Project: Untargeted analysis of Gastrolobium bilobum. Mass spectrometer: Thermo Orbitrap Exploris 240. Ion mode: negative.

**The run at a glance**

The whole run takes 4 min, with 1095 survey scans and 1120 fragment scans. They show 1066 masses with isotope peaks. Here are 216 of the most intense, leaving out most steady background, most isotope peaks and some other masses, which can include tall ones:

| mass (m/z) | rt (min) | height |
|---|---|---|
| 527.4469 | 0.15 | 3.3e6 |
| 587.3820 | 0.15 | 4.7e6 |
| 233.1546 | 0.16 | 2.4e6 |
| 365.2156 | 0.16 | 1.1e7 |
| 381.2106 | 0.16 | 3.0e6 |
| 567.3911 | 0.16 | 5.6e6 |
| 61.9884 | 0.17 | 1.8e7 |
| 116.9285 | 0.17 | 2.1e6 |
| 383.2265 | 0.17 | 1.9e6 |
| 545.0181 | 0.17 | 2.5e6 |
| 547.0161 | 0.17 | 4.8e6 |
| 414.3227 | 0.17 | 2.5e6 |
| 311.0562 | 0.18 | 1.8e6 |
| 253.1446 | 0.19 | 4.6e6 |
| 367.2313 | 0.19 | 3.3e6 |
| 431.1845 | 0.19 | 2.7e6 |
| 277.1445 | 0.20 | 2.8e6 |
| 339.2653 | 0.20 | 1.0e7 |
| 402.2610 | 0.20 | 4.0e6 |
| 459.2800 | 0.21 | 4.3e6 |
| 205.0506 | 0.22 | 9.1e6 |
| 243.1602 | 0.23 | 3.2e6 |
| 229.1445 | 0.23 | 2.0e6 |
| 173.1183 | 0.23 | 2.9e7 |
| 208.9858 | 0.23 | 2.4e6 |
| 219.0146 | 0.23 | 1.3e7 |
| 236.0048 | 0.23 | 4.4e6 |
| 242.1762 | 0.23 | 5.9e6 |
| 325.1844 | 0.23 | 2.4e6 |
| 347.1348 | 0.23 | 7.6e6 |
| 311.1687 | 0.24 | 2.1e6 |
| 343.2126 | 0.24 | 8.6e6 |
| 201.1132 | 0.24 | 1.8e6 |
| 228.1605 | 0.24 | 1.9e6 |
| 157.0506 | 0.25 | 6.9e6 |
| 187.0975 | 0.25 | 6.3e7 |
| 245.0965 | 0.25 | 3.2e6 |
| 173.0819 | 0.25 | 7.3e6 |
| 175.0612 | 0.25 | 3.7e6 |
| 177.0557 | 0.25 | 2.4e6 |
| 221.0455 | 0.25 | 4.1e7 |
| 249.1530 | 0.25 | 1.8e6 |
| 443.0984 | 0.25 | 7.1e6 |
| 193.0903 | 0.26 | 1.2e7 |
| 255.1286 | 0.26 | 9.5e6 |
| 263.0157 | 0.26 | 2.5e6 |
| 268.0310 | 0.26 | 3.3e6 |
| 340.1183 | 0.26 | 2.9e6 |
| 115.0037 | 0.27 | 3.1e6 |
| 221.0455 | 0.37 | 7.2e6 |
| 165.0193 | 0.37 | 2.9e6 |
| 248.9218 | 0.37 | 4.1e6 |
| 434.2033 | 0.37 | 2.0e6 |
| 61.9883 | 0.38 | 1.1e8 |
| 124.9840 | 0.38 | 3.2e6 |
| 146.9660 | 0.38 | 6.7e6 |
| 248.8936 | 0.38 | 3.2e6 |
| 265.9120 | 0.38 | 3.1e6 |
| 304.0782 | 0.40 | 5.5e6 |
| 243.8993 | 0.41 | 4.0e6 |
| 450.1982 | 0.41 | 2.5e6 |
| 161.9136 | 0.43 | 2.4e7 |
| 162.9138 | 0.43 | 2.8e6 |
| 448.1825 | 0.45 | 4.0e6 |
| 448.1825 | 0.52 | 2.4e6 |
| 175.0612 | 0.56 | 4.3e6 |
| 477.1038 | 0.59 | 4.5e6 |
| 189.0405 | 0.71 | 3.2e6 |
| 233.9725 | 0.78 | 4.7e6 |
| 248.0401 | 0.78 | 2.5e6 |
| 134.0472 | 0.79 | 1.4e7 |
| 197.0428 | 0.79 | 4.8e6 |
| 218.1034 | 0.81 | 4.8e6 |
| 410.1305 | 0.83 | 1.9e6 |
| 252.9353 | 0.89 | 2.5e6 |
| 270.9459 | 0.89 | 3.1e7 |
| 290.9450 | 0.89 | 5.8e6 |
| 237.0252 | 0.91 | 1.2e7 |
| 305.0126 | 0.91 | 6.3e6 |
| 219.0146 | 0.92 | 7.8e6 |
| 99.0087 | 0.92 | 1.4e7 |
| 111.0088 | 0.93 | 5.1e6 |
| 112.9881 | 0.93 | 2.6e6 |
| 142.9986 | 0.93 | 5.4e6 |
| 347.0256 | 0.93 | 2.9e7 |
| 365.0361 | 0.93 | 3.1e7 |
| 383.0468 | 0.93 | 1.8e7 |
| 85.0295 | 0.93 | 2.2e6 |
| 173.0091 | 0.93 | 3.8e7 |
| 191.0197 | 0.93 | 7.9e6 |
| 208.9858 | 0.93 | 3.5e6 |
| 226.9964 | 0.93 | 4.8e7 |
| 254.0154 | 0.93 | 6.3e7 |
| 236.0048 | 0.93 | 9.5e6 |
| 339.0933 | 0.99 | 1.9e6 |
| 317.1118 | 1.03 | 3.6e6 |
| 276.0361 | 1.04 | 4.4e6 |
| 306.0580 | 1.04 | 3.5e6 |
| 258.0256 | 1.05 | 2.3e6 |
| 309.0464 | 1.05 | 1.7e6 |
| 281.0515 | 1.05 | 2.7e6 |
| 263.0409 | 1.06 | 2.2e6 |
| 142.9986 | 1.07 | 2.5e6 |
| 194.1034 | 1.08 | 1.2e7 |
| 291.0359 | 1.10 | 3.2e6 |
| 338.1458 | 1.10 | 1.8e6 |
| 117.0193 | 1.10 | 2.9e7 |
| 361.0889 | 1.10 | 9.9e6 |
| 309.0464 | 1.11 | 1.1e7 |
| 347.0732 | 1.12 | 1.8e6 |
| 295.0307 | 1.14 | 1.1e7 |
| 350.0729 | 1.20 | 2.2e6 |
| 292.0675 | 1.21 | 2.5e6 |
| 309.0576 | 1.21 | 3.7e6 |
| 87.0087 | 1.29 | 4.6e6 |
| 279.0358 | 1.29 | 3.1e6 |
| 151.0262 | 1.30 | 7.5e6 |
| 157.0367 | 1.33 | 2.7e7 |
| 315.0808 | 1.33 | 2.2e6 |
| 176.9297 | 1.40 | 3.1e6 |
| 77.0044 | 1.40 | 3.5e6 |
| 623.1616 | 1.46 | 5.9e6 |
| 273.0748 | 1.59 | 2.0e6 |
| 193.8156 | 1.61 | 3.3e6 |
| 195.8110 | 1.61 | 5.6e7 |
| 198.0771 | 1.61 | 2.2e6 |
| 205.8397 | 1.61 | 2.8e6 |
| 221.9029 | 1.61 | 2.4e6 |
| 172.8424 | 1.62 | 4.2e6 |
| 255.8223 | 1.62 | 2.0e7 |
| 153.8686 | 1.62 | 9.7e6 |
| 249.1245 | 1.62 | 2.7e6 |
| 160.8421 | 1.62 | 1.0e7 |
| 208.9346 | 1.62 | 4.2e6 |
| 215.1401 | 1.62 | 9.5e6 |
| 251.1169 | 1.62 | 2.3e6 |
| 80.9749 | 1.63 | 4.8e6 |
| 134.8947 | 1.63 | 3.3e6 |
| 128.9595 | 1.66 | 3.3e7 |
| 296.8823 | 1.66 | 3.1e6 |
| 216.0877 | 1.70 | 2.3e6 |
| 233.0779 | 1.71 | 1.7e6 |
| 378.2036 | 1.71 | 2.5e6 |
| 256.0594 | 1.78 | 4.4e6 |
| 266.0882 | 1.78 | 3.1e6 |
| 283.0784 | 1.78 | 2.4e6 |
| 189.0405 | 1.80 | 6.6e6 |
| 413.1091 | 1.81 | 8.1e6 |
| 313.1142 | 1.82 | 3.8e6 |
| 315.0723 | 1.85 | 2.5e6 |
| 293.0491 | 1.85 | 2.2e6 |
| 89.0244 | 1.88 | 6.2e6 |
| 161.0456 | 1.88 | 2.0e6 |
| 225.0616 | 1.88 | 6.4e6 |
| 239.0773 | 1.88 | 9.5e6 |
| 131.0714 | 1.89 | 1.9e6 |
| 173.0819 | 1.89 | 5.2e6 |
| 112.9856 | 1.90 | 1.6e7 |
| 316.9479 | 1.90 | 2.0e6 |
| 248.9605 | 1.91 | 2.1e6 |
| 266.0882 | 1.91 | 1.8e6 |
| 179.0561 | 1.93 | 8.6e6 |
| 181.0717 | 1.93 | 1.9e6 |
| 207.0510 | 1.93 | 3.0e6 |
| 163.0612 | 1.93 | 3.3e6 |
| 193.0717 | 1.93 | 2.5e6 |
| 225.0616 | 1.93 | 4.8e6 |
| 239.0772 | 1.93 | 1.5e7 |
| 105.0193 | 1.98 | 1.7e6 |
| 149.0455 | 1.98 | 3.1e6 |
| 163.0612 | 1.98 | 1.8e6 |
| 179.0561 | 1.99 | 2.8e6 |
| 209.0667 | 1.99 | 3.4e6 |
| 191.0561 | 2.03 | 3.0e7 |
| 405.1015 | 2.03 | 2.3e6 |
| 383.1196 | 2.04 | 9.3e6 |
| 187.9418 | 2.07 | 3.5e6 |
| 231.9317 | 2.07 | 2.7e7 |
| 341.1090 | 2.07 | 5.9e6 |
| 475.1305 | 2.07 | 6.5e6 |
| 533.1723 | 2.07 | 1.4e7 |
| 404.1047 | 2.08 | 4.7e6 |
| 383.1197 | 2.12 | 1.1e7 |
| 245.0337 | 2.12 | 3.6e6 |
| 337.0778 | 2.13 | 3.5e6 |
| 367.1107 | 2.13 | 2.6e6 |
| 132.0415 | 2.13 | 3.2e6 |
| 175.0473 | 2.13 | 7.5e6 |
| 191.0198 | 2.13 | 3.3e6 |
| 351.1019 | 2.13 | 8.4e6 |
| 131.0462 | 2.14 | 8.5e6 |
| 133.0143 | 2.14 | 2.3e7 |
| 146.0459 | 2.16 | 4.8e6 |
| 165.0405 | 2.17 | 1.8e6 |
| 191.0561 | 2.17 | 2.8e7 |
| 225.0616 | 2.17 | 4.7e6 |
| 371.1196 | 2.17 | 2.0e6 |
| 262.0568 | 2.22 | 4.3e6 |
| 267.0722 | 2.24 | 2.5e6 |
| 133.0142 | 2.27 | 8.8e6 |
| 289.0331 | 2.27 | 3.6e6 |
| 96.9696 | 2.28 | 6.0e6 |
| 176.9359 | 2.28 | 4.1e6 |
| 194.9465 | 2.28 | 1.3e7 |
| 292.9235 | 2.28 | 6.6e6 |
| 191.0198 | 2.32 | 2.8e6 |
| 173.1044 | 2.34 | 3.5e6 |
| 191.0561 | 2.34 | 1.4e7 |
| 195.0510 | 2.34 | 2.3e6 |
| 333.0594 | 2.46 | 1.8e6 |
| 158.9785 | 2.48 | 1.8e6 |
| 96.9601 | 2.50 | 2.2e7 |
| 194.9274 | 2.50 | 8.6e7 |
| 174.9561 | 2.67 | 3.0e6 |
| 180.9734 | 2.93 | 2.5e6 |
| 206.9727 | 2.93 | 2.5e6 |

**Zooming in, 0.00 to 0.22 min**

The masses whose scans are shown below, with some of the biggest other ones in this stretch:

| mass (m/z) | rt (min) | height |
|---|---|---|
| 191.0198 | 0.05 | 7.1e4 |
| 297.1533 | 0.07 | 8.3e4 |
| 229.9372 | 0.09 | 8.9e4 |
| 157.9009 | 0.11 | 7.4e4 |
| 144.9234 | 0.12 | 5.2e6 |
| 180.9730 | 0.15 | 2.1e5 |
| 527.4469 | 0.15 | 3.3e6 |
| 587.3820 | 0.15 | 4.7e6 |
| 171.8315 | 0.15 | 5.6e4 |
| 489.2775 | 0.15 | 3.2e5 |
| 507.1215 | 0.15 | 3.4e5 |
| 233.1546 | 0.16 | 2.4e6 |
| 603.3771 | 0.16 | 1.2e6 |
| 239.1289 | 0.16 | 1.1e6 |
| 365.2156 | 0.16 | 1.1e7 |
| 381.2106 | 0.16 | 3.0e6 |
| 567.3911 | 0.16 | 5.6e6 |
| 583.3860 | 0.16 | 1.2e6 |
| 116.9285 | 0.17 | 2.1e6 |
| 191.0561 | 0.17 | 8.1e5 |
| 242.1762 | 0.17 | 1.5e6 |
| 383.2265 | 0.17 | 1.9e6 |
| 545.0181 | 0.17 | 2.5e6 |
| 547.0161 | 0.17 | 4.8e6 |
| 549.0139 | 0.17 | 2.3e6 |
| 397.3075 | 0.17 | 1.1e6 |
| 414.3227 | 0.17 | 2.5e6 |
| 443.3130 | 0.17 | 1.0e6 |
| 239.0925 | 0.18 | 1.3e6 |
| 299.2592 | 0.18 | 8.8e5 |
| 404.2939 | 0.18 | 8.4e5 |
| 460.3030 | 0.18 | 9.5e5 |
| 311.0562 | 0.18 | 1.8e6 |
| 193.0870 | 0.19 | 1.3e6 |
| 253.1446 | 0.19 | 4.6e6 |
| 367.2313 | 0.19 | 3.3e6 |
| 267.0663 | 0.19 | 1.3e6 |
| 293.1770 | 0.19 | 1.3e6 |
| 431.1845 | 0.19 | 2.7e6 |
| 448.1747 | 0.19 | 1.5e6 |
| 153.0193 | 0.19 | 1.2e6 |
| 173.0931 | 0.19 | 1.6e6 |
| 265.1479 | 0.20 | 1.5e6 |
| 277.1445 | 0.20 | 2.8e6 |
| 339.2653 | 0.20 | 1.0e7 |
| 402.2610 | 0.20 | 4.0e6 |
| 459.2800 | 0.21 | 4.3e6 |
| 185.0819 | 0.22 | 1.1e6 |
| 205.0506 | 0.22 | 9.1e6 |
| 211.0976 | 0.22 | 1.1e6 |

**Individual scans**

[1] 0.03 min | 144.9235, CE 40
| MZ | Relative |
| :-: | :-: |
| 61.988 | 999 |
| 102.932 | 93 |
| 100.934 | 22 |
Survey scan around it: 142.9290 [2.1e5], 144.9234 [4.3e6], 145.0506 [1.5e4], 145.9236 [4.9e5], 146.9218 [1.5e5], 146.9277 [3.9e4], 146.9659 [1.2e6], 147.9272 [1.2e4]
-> Likely inorganic or metal-containing ion. A better scan would help confirm this.

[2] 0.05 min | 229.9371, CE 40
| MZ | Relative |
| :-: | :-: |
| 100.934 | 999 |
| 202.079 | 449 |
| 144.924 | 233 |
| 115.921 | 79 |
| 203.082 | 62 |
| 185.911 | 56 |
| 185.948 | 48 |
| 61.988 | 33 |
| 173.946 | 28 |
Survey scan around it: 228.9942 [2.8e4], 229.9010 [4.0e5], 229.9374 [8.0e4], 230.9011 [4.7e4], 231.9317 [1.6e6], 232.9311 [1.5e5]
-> Likely inorganic or metal-containing ion. The spectrum may be mixed.

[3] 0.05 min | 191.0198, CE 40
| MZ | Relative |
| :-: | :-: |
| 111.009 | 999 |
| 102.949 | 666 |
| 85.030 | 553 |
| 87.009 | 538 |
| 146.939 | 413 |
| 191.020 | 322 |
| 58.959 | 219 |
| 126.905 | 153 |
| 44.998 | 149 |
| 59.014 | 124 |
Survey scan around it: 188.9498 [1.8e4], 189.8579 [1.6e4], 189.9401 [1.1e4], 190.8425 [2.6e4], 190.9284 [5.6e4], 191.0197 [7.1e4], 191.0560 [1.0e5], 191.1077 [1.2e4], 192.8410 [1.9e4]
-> [M-H]- of C6H8O7; probably Citric acid, O=C(O)CC(O)(CC(=O)O)C(=O)O or a near isomer. Class: Carboxylic acids and derivatives. The spectrum may be mixed.
Structure candidates for C6H8O7 [M-H]-, most likely first:
0.47 Citric acid, O=C(O)CC(O)(CC(=O)O)C(=O)O
0.53 something else

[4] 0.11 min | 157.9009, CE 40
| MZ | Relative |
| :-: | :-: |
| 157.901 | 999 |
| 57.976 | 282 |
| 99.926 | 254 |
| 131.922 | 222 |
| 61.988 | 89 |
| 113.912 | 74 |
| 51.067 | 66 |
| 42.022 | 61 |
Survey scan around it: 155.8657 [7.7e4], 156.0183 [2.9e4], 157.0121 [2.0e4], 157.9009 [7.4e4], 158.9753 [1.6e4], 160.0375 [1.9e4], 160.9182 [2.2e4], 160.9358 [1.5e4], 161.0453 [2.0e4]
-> Likely inorganic or metal-containing ion.

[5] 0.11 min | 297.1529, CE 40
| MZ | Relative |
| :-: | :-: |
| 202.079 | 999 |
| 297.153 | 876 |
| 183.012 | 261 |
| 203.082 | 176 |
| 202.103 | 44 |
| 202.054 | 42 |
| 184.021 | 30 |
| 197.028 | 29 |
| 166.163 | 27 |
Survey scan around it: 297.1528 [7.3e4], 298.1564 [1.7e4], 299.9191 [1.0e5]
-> C16H25O3S-; most likely C16H26O3S as [M-H]-. No structure assigned. Some main peaks are unassigned, so the spectrum may be mixed.

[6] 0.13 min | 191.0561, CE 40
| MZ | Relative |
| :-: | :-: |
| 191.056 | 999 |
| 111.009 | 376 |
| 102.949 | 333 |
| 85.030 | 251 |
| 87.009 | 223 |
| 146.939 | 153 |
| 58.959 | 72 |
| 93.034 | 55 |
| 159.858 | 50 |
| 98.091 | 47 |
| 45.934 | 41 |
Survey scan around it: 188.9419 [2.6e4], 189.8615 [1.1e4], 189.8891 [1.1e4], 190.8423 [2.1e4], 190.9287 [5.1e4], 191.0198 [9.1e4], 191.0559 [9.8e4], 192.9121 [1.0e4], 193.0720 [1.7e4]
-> Peaks explained: 111.009 C5H3O3-, 93.034 C6H5O-, 87.009 C3H3O3-, 85.030 C4H5O2-. Ion formula C7H11O6-; adduct and structure open. Class: Organooxygen compounds.

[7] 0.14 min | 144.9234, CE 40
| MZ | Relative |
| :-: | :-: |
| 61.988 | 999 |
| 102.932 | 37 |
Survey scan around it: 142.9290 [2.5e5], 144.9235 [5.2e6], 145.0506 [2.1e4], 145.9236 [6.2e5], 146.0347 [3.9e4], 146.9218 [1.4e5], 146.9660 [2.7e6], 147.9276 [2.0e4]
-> Likely inorganic or metal-containing ion. A better scan would help confirm this.

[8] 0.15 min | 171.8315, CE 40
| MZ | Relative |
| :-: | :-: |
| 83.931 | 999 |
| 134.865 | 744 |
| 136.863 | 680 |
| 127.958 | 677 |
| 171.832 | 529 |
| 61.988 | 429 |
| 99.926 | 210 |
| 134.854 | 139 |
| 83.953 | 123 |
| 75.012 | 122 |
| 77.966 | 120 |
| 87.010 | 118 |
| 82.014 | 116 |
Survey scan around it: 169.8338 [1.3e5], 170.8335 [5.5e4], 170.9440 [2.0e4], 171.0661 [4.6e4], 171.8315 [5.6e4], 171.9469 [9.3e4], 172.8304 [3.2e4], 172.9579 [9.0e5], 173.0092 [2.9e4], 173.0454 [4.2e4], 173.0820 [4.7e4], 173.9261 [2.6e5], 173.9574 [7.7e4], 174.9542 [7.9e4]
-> Likely inorganic or metal-containing ion. The spectrum may be mixed.

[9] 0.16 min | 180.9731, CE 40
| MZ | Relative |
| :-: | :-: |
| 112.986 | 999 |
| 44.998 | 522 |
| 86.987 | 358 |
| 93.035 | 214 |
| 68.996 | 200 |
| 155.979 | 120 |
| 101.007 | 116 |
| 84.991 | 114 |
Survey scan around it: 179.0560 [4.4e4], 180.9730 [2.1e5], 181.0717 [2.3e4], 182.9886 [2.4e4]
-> Likely inorganic or metal-containing ion.

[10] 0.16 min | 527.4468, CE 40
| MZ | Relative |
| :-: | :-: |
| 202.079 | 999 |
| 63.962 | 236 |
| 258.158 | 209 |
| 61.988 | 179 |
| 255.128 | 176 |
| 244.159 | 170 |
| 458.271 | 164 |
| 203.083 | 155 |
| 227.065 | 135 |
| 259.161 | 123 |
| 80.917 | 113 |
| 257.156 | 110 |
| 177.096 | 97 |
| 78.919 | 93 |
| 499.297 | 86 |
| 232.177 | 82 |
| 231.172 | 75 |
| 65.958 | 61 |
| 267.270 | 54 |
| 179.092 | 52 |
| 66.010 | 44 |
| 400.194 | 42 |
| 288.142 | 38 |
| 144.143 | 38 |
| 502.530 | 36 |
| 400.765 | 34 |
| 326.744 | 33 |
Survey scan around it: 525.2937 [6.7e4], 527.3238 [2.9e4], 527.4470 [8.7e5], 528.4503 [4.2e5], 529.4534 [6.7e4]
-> Ion formula C35H59O3-; adduct and structure open. A better scan would help confirm this. Some main peaks are unassigned, so the spectrum may be mixed.

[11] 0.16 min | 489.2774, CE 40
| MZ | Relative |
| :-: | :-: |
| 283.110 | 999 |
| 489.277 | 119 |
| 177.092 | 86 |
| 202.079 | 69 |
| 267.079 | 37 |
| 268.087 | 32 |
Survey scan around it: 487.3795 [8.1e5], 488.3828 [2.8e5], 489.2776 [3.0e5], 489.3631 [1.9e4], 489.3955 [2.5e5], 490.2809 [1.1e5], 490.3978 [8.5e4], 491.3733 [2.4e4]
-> Fragment formulas: 283.110 C14H20O4P-, 177.092 C11H13O2-. C28H42O5P-; most likely C28H43O5P as [M-H]-. No structure assigned.

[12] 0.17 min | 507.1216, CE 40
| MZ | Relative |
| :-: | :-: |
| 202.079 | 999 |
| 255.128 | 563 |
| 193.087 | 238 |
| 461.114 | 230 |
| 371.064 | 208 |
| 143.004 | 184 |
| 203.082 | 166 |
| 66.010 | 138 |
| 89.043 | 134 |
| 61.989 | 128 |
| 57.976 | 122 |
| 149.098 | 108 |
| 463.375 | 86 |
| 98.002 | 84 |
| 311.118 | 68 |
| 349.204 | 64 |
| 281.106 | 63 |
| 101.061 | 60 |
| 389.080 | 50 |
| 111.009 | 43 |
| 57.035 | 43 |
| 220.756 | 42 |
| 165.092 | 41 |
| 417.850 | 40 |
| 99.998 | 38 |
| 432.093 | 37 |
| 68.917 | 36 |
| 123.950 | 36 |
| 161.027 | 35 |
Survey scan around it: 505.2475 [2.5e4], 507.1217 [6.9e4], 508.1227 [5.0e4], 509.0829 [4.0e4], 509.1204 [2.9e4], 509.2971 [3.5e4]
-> Small ions: 149.098 C10H13O-, 101.061 C5H9O2-.

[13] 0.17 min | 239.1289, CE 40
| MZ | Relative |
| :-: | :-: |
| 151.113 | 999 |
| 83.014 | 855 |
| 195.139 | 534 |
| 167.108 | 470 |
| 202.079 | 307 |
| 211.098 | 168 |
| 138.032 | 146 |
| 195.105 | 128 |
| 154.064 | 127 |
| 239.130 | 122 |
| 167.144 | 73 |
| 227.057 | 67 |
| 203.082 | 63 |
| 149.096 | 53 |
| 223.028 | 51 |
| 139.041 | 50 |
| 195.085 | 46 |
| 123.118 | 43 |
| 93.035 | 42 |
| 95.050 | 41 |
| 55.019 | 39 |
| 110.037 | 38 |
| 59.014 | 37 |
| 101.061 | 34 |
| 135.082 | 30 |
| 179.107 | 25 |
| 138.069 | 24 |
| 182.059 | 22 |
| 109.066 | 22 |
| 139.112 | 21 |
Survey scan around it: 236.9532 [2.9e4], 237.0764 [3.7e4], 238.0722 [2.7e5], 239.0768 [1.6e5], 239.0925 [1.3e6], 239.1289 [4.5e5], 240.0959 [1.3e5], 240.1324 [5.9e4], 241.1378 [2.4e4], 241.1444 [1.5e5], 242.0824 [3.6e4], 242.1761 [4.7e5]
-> Precursor loses CO2 to 195.139. C13H19O4-; most likely C13H20O4 as [M-H]-. No structure assigned. The spectrum may be mixed.

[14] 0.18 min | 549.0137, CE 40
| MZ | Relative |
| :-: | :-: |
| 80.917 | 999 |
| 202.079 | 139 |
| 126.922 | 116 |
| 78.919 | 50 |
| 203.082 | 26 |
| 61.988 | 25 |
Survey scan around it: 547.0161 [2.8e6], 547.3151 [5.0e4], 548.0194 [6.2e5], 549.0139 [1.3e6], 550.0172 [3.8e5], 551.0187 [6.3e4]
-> Likely inorganic or metal-containing ion.

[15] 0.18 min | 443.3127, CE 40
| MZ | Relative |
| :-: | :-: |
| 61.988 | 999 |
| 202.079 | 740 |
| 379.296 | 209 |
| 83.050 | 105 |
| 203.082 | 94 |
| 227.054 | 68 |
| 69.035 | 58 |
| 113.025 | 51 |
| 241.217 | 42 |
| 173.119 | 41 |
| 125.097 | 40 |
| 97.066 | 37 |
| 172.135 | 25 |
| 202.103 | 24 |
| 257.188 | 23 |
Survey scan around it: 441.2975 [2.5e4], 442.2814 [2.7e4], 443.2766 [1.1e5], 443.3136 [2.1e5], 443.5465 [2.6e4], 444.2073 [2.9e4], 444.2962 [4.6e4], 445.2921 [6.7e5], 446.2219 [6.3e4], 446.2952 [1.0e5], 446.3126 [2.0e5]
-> Precursor loses CH2O2 + H2O to 379.296. Small ions: 113.025 C5H5O3-, 83.050 C5H7O-, 69.035 C4H5O-.

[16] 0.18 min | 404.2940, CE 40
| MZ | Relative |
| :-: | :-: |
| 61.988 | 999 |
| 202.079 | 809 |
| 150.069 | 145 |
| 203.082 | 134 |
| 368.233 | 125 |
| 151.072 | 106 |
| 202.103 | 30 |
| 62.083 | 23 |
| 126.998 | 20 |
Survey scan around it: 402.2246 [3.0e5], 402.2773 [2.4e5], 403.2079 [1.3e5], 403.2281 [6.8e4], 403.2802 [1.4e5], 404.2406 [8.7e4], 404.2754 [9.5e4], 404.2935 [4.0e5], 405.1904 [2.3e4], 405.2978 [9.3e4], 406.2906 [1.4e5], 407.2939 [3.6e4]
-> Ranked ion formulas (unconfirmed): C22H43ClNO3- 0.20.

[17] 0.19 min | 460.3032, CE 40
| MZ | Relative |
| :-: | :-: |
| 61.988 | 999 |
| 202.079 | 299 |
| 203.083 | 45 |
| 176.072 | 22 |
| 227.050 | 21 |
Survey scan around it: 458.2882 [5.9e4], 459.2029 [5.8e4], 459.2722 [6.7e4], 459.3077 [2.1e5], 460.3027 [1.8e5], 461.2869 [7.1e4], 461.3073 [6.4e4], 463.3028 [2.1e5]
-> Ranked ion formulas (unconfirmed): C22H42N3O7- 0.35.

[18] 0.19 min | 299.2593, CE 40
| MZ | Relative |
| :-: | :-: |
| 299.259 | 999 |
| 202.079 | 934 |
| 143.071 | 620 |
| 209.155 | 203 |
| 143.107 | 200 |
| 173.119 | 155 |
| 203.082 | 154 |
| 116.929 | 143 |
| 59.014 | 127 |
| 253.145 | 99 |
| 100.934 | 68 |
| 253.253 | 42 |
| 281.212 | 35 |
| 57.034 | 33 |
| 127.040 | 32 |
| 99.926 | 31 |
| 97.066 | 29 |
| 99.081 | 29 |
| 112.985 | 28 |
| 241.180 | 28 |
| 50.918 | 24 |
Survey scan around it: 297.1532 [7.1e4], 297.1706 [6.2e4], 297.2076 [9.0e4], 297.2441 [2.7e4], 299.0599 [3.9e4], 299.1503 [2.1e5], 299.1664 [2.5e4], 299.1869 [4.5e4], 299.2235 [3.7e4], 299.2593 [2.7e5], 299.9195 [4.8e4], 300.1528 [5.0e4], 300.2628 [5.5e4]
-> Best ion formula, uncertain: C18H35O3-. The spectrum may be mixed.

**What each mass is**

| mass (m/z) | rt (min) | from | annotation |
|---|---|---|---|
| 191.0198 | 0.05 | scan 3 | likely Citric acid or an isomer, C6H8O7 [M-H]- (the spectrum may be mixed) |
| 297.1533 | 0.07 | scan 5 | probably C16H26O3S [M-H]- (the spectrum may be mixed) |
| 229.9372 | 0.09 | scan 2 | probably an inorganic or metal-containing ion |
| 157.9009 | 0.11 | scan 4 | probably an inorganic or metal-containing ion |
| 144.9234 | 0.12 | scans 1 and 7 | probably an inorganic or metal-containing ion |
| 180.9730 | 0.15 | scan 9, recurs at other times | probably an inorganic or metal-containing ion (perhaps background, or a peak's tail) |
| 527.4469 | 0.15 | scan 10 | probably C35H59O3- (the spectrum may be mixed) |
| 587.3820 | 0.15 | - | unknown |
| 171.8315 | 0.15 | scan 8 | probably an inorganic or metal-containing ion |
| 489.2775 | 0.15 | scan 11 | probably C28H43O5P [M-H]- |
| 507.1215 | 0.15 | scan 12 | unknown |
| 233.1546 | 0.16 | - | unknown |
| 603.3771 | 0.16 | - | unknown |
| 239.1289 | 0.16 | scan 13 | probably C13H20O4 [M-H]- (the spectrum may be mixed) |
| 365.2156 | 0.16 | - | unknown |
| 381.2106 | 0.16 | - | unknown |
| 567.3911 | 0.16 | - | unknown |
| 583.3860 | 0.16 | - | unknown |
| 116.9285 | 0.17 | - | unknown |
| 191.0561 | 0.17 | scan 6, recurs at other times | C7H11O6- (perhaps background, or a peak's tail) |
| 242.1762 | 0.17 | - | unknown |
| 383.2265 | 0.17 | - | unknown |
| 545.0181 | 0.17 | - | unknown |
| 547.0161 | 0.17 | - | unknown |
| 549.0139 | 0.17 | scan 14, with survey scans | probably an isotope peak of 547.0161 |
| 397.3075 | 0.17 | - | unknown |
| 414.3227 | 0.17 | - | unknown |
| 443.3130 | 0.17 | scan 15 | unknown |
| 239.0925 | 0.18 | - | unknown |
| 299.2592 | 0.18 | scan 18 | tentatively C18H35O3- (the spectrum may be mixed) |
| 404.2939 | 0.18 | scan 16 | unknown |
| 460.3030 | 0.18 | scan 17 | unknown |
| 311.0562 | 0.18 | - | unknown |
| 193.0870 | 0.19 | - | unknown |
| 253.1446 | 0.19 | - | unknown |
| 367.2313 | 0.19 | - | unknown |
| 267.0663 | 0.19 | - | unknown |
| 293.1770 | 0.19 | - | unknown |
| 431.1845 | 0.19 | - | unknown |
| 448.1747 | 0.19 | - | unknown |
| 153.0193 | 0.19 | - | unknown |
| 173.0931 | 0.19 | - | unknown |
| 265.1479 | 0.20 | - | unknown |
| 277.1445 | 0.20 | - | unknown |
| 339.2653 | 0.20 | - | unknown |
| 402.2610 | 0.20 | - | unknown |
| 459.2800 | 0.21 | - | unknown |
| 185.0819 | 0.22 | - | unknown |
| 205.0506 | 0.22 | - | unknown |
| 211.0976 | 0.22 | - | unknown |